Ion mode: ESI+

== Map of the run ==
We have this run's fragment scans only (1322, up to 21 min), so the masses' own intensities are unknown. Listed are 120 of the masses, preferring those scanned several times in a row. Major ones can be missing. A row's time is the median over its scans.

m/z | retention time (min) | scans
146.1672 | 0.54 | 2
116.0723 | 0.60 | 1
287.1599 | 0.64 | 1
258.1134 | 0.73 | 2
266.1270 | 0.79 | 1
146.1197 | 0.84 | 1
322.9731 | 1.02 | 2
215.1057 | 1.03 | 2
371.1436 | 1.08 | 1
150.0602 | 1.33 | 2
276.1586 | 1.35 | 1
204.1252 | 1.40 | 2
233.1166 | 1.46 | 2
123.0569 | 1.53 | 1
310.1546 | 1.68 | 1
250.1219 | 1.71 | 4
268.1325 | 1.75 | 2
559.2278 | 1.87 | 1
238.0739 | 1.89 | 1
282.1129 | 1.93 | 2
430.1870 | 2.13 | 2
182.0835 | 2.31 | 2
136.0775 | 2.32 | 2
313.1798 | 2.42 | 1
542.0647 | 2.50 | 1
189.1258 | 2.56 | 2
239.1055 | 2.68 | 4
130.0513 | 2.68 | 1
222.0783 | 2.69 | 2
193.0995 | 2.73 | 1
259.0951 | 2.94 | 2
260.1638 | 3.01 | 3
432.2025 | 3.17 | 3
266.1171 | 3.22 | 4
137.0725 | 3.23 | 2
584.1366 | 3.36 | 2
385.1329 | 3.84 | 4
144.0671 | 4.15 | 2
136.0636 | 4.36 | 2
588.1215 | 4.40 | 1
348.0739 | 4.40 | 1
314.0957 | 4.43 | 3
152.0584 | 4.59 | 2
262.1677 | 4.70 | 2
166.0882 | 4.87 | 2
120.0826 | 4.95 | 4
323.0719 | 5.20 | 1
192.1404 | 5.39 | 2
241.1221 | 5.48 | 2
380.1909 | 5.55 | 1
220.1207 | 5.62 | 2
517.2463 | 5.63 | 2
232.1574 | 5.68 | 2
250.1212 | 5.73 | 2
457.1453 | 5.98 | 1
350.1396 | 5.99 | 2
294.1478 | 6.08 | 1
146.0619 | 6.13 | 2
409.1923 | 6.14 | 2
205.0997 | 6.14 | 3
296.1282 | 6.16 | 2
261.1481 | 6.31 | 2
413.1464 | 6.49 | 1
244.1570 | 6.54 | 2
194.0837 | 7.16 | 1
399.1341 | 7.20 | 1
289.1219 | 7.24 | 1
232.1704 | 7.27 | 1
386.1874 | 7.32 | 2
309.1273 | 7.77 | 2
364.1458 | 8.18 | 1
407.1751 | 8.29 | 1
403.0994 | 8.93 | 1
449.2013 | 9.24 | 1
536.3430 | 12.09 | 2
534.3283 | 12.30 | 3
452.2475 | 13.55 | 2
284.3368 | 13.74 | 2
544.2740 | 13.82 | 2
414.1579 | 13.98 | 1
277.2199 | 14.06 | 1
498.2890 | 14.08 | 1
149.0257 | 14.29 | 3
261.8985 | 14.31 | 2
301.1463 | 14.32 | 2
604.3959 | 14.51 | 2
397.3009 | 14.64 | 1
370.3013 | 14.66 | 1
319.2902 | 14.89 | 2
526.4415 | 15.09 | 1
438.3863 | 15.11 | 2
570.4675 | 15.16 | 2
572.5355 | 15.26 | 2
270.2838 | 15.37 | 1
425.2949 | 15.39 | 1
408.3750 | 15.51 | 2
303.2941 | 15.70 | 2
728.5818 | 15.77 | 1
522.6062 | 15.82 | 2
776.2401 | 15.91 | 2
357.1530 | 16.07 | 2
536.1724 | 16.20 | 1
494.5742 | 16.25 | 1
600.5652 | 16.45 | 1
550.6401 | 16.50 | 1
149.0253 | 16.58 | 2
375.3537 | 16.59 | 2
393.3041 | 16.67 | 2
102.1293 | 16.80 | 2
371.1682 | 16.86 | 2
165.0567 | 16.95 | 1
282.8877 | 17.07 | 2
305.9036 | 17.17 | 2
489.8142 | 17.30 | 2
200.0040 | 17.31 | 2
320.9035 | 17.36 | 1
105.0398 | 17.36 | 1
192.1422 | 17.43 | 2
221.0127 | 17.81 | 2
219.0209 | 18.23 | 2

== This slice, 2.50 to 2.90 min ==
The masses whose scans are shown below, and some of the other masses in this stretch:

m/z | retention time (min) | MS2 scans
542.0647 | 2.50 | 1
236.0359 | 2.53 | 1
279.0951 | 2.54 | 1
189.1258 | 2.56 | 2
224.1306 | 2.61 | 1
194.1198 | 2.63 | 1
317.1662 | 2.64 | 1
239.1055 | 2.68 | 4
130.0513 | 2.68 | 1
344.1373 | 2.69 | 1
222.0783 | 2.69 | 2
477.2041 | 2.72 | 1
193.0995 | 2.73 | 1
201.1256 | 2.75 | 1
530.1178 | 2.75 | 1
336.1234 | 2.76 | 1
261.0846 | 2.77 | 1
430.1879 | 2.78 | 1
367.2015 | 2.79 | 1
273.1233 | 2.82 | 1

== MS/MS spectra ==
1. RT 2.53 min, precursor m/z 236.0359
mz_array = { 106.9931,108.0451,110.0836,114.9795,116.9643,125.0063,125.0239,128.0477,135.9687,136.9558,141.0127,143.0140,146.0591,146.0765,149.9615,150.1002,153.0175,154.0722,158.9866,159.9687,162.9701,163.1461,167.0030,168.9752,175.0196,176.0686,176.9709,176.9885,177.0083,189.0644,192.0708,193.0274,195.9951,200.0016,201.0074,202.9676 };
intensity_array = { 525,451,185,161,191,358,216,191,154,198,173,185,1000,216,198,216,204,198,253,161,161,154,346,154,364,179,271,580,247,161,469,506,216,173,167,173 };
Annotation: Losses from the precursor: HNCO to 193.0274, C5H7NO3 to 106.9931. No confident formula. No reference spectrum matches.

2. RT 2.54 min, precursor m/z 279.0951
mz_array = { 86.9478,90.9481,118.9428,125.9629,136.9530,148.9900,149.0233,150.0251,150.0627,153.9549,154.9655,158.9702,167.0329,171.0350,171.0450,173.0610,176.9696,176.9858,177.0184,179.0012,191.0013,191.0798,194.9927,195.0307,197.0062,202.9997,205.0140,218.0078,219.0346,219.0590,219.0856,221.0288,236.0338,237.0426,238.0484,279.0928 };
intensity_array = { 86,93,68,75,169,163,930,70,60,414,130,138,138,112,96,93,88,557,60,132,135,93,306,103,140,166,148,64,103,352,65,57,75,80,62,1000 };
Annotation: Ion formula probably C18H16OP+. The call may need more than this one scan. Much of the strong signal is not assigned to this ion.

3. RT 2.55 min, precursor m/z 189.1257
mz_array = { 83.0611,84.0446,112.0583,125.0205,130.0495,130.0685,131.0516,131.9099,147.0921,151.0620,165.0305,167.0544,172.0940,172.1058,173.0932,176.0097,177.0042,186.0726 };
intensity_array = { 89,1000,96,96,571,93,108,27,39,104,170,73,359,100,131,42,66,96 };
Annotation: C8H17N2O3+; most likely C8H16N2O3 as [M+H]+. No structure assigned.
Peak assignments:
  m/z 83.0611 C4H7N2+
  m/z 84.0446 C4H6NO+
  m/z 130.0495 C5H8NO3+ (loss of C3H9N)
  m/z 173.0932 C7H13N2O3+ (loss of CH4)

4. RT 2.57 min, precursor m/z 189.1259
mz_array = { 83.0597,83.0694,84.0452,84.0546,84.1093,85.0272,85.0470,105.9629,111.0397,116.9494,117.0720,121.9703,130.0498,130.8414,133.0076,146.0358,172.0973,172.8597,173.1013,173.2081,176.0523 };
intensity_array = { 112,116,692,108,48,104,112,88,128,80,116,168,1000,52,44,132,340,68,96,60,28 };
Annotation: C8H17N2O3+; most likely C8H16N2O3 as [M+H]+. No structure assigned.
Peak assignments:
  m/z 83.0597 C4H7N2+
  m/z 84.0452 C4H6NO+
  m/z 85.0272 C4H5O2+
  m/z 130.0498 C5H8NO3+ (loss of C3H9N)
  m/z 172.0973 C8H14NO3+ (loss of NH3)
Chance of each structure for C8H16N2O3 [M+H]+:
  2-amino-5-oxo-5-(propylamino)pentanoic acid, CCCNC(=O)CCC(N)C(=O)O: 18%
  CC(C)NC(=O)CCC(N)C(=O)O: 17%
  other: 65%

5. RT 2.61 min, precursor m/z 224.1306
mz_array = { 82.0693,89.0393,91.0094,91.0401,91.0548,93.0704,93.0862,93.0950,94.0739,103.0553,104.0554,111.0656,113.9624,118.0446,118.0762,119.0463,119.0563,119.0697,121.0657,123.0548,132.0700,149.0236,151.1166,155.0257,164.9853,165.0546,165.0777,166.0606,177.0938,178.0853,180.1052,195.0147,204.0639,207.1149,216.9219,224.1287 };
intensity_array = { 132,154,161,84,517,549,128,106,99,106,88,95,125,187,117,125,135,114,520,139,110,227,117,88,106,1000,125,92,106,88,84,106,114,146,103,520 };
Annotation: Ion formula probably C12H18NO3+.
Peak assignments:
  m/z 89.0393 C7H5+
  m/z 91.0401 C3H7O3+
  m/z 91.0548 C7H7+
  m/z 93.0704 C7H9+
  m/z 103.0553 C8H7+
  m/z 119.0697 C5H11O3+
  m/z 121.0657 C8H9O+
  m/z 165.0546 C9H9O3+ (loss of C3H9N)
  m/z 178.0853 C10H12NO2+ (loss of C2H6O)
  m/z 224.1287 C12H18NO3+ precursor

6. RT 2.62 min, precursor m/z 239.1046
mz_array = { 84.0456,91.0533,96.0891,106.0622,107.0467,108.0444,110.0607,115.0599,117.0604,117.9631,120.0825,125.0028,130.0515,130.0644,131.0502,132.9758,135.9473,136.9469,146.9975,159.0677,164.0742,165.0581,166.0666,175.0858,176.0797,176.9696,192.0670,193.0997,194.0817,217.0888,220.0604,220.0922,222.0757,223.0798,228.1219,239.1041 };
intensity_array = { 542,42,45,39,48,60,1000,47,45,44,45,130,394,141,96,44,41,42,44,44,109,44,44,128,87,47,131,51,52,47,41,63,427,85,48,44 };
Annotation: C11H15N2O4+; most likely C11H14N2O4 as [M+H]+. No structure assigned. Class: Carboxylic acids and derivatives.
Peak assignments:
  m/z 84.0456 C4H6NO+
  m/z 91.0533 C7H7+
  m/z 107.0467 C2H7N2O3+
  m/z 108.0444 C6H6NO+
  m/z 110.0607 C6H8NO+
  m/z 120.0825 C8H10N+
  m/z 130.0515 C5H8NO3+
  m/z 130.0644 C9H8N+
  m/z 131.0502 C9H7O+
  m/z 175.0858 C10H11N2O+ (loss of CH2O2 + H2O)
  m/z 192.0670 C10H10NO3+ (loss of CH5NO)
  m/z 194.0817 C10H12NO3+ (loss of CH3NO)
  m/z 222.0757 C11H12NO4+ (loss of NH3)
  m/z 239.1041 C11H15N2O4+ precursor
Chance of each structure for C11H14N2O4 [M+H]+:
  2-amino-5-(2-hydroxyanilino)-5-oxopentanoic acid, NC(CCC(=O)Nc1ccccc1O)C(=O)O: 21%
  gamma-Glutaminyl-4-hydroxybenzene, NC(CCC(=O)Nc1ccc(O)cc1)C(=O)O: 18%
  other: 61%

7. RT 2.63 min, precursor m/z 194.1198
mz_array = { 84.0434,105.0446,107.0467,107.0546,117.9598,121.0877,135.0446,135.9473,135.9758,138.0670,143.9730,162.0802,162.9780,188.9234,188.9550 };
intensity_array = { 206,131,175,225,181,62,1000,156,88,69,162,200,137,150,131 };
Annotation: C11H16NO2+; most likely C11H15NO2 as [M+H]+. No structure assigned. Much of the strong signal is not assigned to this ion.

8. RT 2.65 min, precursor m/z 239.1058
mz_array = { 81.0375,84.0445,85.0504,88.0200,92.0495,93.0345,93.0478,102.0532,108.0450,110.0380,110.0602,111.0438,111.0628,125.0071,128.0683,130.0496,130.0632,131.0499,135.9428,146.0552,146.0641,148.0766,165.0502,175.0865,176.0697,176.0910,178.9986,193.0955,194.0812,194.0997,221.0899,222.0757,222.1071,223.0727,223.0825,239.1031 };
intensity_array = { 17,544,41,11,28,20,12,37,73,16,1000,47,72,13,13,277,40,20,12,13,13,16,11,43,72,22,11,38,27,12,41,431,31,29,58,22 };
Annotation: C11H15N2O4+; most likely C11H14N2O4 as [M+H]+. No structure assigned. Class: Carboxylic acids and derivatives. This scan alone may not settle the call.
Peak assignments:
  m/z 84.0445 C4H6NO+
  m/z 108.0450 C6H6NO+
  m/z 110.0602 C6H8NO+
  m/z 111.0438 C6H7O2+
  m/z 130.0496 C5H8NO3+
  m/z 175.0865 C10H11N2O+ (loss of CH2O2 + H2O)
  m/z 176.0697 C10H10NO2+ (loss of CH5NO2)
  m/z 221.0899 C11H13N2O3+ (loss of H2O)
  m/z 222.0757 C11H12NO4+ (loss of NH3)
  m/z 239.1031 C11H15N2O4+ precursor
Chance of each structure for C11H14N2O4 [M+H]+:
  gamma-Glutaminyl-4-hydroxybenzene, NC(CCC(=O)Nc1ccc(O)cc1)C(=O)O: 34%
  2-amino-5-(2-hydroxyanilino)-5-oxopentanoic acid, NC(CCC(=O)Nc1ccccc1O)C(=O)O: 6%
  other: 60%

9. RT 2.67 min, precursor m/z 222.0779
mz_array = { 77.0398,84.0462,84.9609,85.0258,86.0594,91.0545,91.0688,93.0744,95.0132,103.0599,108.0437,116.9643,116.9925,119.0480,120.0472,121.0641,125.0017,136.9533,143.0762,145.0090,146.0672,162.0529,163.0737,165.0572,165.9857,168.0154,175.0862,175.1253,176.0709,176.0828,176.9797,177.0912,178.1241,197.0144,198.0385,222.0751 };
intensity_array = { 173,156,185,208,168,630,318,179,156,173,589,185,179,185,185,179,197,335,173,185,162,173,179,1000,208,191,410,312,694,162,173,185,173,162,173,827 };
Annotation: Comes out with scan 6, and the two masses fit one molecule, C11H14N2O4, as [M+H]+ there and [M+H-NH3]+ here. The ion is then C11H12NO4+.

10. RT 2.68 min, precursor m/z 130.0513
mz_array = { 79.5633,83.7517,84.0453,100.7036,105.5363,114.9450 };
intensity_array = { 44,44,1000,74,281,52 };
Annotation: Composition C5H8NO3+; not identified further. May be an in-source fragment.
Peak assignments:
  m/z 84.0453 C4H6NO+ (loss of CH2O2)

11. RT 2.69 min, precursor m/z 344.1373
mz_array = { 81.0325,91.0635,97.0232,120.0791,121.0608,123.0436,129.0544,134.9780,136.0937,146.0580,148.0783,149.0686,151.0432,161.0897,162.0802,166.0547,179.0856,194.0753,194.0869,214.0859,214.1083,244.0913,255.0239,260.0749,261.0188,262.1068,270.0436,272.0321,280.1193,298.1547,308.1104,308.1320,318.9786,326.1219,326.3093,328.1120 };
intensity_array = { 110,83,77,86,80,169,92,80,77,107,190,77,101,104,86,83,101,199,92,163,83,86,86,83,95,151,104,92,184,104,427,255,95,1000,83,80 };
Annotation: Losses from the precursor: H2O to 326.1219, CH2O2 + H2O to 280.1193. No confident formula. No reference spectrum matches.

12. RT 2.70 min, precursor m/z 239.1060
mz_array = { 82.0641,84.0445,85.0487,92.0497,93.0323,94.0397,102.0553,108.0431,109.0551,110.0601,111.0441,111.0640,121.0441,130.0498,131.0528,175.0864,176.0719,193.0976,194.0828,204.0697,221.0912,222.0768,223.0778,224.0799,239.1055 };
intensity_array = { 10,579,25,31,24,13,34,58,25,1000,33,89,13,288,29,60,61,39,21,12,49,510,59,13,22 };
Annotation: Ion formula probably C11H15N2O4+. This scan alone may not settle the call.
Peak assignments:
  m/z 84.0445 C4H6NO+
  m/z 108.0431 C6H6NO+
  m/z 110.0601 C6H8NO+
  m/z 130.0498 C5H8NO3+
  m/z 175.0864 C10H11N2O+ (loss of CH2O2 + H2O)
  m/z 176.0719 C10H10NO2+ (loss of CH5NO2)
  m/z 221.0912 C11H13N2O3+ (loss of H2O)
  m/z 222.0768 C11H12NO4+ (loss of NH3)
  m/z 239.1055 C11H15N2O4+ precursor
Chance of each structure for C11H14N2O4 [M+H]+:
  gamma-Glutaminyl-4-hydroxybenzene, NC(CCC(=O)Nc1ccc(O)cc1)C(=O)O: 26%
  2-amino-5-(2-hydroxyanilino)-5-oxopentanoic acid, NC(CCC(=O)Nc1ccccc1O)C(=O)O: 4%
  other: 70%

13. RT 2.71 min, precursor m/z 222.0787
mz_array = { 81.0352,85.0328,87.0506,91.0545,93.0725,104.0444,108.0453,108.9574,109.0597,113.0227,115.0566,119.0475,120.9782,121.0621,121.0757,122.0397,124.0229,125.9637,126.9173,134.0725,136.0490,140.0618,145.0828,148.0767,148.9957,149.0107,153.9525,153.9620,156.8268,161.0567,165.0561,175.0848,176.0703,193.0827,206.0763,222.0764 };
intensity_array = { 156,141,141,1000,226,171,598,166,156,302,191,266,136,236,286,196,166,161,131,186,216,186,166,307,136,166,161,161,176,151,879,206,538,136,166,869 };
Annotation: Comes out with scan 6, and together they fit one molecule, C11H14N2O4, as [M+H]+ there and [M+H-NH3]+ here. So this ion is probably C11H12NO4+.

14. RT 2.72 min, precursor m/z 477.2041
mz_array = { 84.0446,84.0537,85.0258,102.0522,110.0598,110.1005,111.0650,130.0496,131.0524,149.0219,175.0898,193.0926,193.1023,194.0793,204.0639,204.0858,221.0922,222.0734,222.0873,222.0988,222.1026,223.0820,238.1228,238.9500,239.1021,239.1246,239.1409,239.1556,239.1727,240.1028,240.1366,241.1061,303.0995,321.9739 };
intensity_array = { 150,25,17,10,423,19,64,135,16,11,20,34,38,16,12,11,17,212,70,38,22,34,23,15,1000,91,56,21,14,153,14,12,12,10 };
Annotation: Comes out with scan 6, and together they fit one molecule, C11H14N2O4, as [M+H]+ there and [2M+H]+ here. That would make the ion C22H29N4O8+.
Peak assignments:
  m/z 84.0446 C4H6NO+
  m/z 110.0598 C6H8NO+
  m/z 130.0496 C5H8NO3+
  m/z 222.0734 C6H12N3O6+
  m/z 222.0873 C10H12N3O3+
  m/z 239.1021 C11H15N2O4+
  m/z 239.1246 C8H19N2O6+

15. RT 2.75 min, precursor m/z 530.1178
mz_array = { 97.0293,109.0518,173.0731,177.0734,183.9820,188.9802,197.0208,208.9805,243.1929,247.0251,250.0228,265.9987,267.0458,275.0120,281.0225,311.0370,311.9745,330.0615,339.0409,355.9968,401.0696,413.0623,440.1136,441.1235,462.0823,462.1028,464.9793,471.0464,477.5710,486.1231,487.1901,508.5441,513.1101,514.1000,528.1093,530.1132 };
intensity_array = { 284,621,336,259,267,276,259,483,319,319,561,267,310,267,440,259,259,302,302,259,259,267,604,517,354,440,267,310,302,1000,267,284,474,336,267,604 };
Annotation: Losses from the precursor: CO2 to 486.1231, C5H7NO3 to 401.0696. No confident formula. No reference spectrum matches.

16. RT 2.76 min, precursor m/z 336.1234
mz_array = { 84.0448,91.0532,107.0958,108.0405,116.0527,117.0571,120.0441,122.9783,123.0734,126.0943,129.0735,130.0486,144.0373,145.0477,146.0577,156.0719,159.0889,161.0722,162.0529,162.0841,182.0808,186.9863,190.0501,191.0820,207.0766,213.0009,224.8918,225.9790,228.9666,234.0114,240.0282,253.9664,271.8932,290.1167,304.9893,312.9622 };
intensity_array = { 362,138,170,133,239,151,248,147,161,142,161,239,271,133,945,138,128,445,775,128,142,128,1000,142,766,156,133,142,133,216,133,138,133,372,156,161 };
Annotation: Ion formula probably C15H18N3O6+.
Peak assignments:
  m/z 84.0448 C4H6NO+
  m/z 91.0532 C7H7+
  m/z 120.0441 C7H6NO+
  m/z 130.0486 C5H8NO3+
  m/z 161.0722 C9H9N2O+
  m/z 182.0808 C9H12NO3+
  m/z 190.0501 C10H8NO3+
  m/z 191.0820 C10H11N2O2+
  m/z 207.0766 C10H11N2O3+
  m/z 290.1167 C14H16N3O4+ (loss of CH2O2)

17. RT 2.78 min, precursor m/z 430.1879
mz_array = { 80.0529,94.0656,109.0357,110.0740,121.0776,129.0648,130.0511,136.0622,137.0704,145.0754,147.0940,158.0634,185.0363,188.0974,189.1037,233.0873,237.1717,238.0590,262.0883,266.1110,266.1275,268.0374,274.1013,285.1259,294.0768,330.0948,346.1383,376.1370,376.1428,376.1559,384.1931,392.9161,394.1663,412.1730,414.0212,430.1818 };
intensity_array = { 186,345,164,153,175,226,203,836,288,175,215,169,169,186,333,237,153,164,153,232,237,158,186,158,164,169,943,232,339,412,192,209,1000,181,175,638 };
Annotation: Losses from the precursor: H2O to 412.1730, 2 H2O to 394.1663, 3 H2O to 376.1559. No confident formula. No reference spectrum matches.

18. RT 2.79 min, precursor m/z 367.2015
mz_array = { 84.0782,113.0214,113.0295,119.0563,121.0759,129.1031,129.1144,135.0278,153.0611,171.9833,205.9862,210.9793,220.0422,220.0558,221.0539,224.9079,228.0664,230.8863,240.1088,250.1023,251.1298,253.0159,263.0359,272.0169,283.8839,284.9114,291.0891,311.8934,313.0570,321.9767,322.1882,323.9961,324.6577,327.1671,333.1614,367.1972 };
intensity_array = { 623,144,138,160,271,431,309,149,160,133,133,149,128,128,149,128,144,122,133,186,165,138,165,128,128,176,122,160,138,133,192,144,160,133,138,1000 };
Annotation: No confident formula. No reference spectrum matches.

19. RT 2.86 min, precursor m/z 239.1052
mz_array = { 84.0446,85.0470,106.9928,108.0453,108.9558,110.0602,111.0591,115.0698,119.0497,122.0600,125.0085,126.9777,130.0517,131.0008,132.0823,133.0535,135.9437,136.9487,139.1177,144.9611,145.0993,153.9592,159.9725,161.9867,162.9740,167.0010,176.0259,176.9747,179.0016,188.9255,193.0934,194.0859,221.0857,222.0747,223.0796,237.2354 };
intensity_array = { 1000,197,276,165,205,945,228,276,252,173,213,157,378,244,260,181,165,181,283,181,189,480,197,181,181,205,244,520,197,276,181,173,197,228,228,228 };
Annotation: Ion formula probably C11H15N2O4+. Much of the strong signal is not assigned to this ion.

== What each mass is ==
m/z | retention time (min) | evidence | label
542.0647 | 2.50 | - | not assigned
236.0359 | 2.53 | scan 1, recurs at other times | not assigned (perhaps background, or a peak's tail)
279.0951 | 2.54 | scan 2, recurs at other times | tentatively C18H16OP+ (the spectrum may be mixed) (perhaps background, or a peak's tail)
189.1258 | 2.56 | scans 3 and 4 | probably C8H16N2O3 [M+H]+
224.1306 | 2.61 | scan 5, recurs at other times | tentatively C12H18NO3+ (perhaps background, or a peak's tail)
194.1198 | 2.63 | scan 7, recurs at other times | probably C11H15NO2 [M+H]+ (the spectrum may be mixed) (perhaps background, or a peak's tail)
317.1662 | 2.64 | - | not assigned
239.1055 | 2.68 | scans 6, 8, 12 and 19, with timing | probably [M+NH4]+ of the molecule that gives 222.0783 (C11H11NO4)
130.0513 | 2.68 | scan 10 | C5H8NO3+
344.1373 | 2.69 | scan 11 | not assigned
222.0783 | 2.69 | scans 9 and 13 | probably C11H11NO4 [M+H]+
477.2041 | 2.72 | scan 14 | tentatively C22H29N4O8+
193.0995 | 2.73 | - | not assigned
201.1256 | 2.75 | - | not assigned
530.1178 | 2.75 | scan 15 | not assigned
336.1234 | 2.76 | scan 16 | tentatively C15H18N3O6+
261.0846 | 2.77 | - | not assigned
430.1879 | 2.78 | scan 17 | not assigned
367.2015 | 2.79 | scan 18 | not assigned
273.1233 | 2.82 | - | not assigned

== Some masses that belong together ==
- At 2.69 min, 2 masses probably come from one molecule, C11H11NO4: 222.0783 [M+H]+ and 239.1055 [M+NH4]+.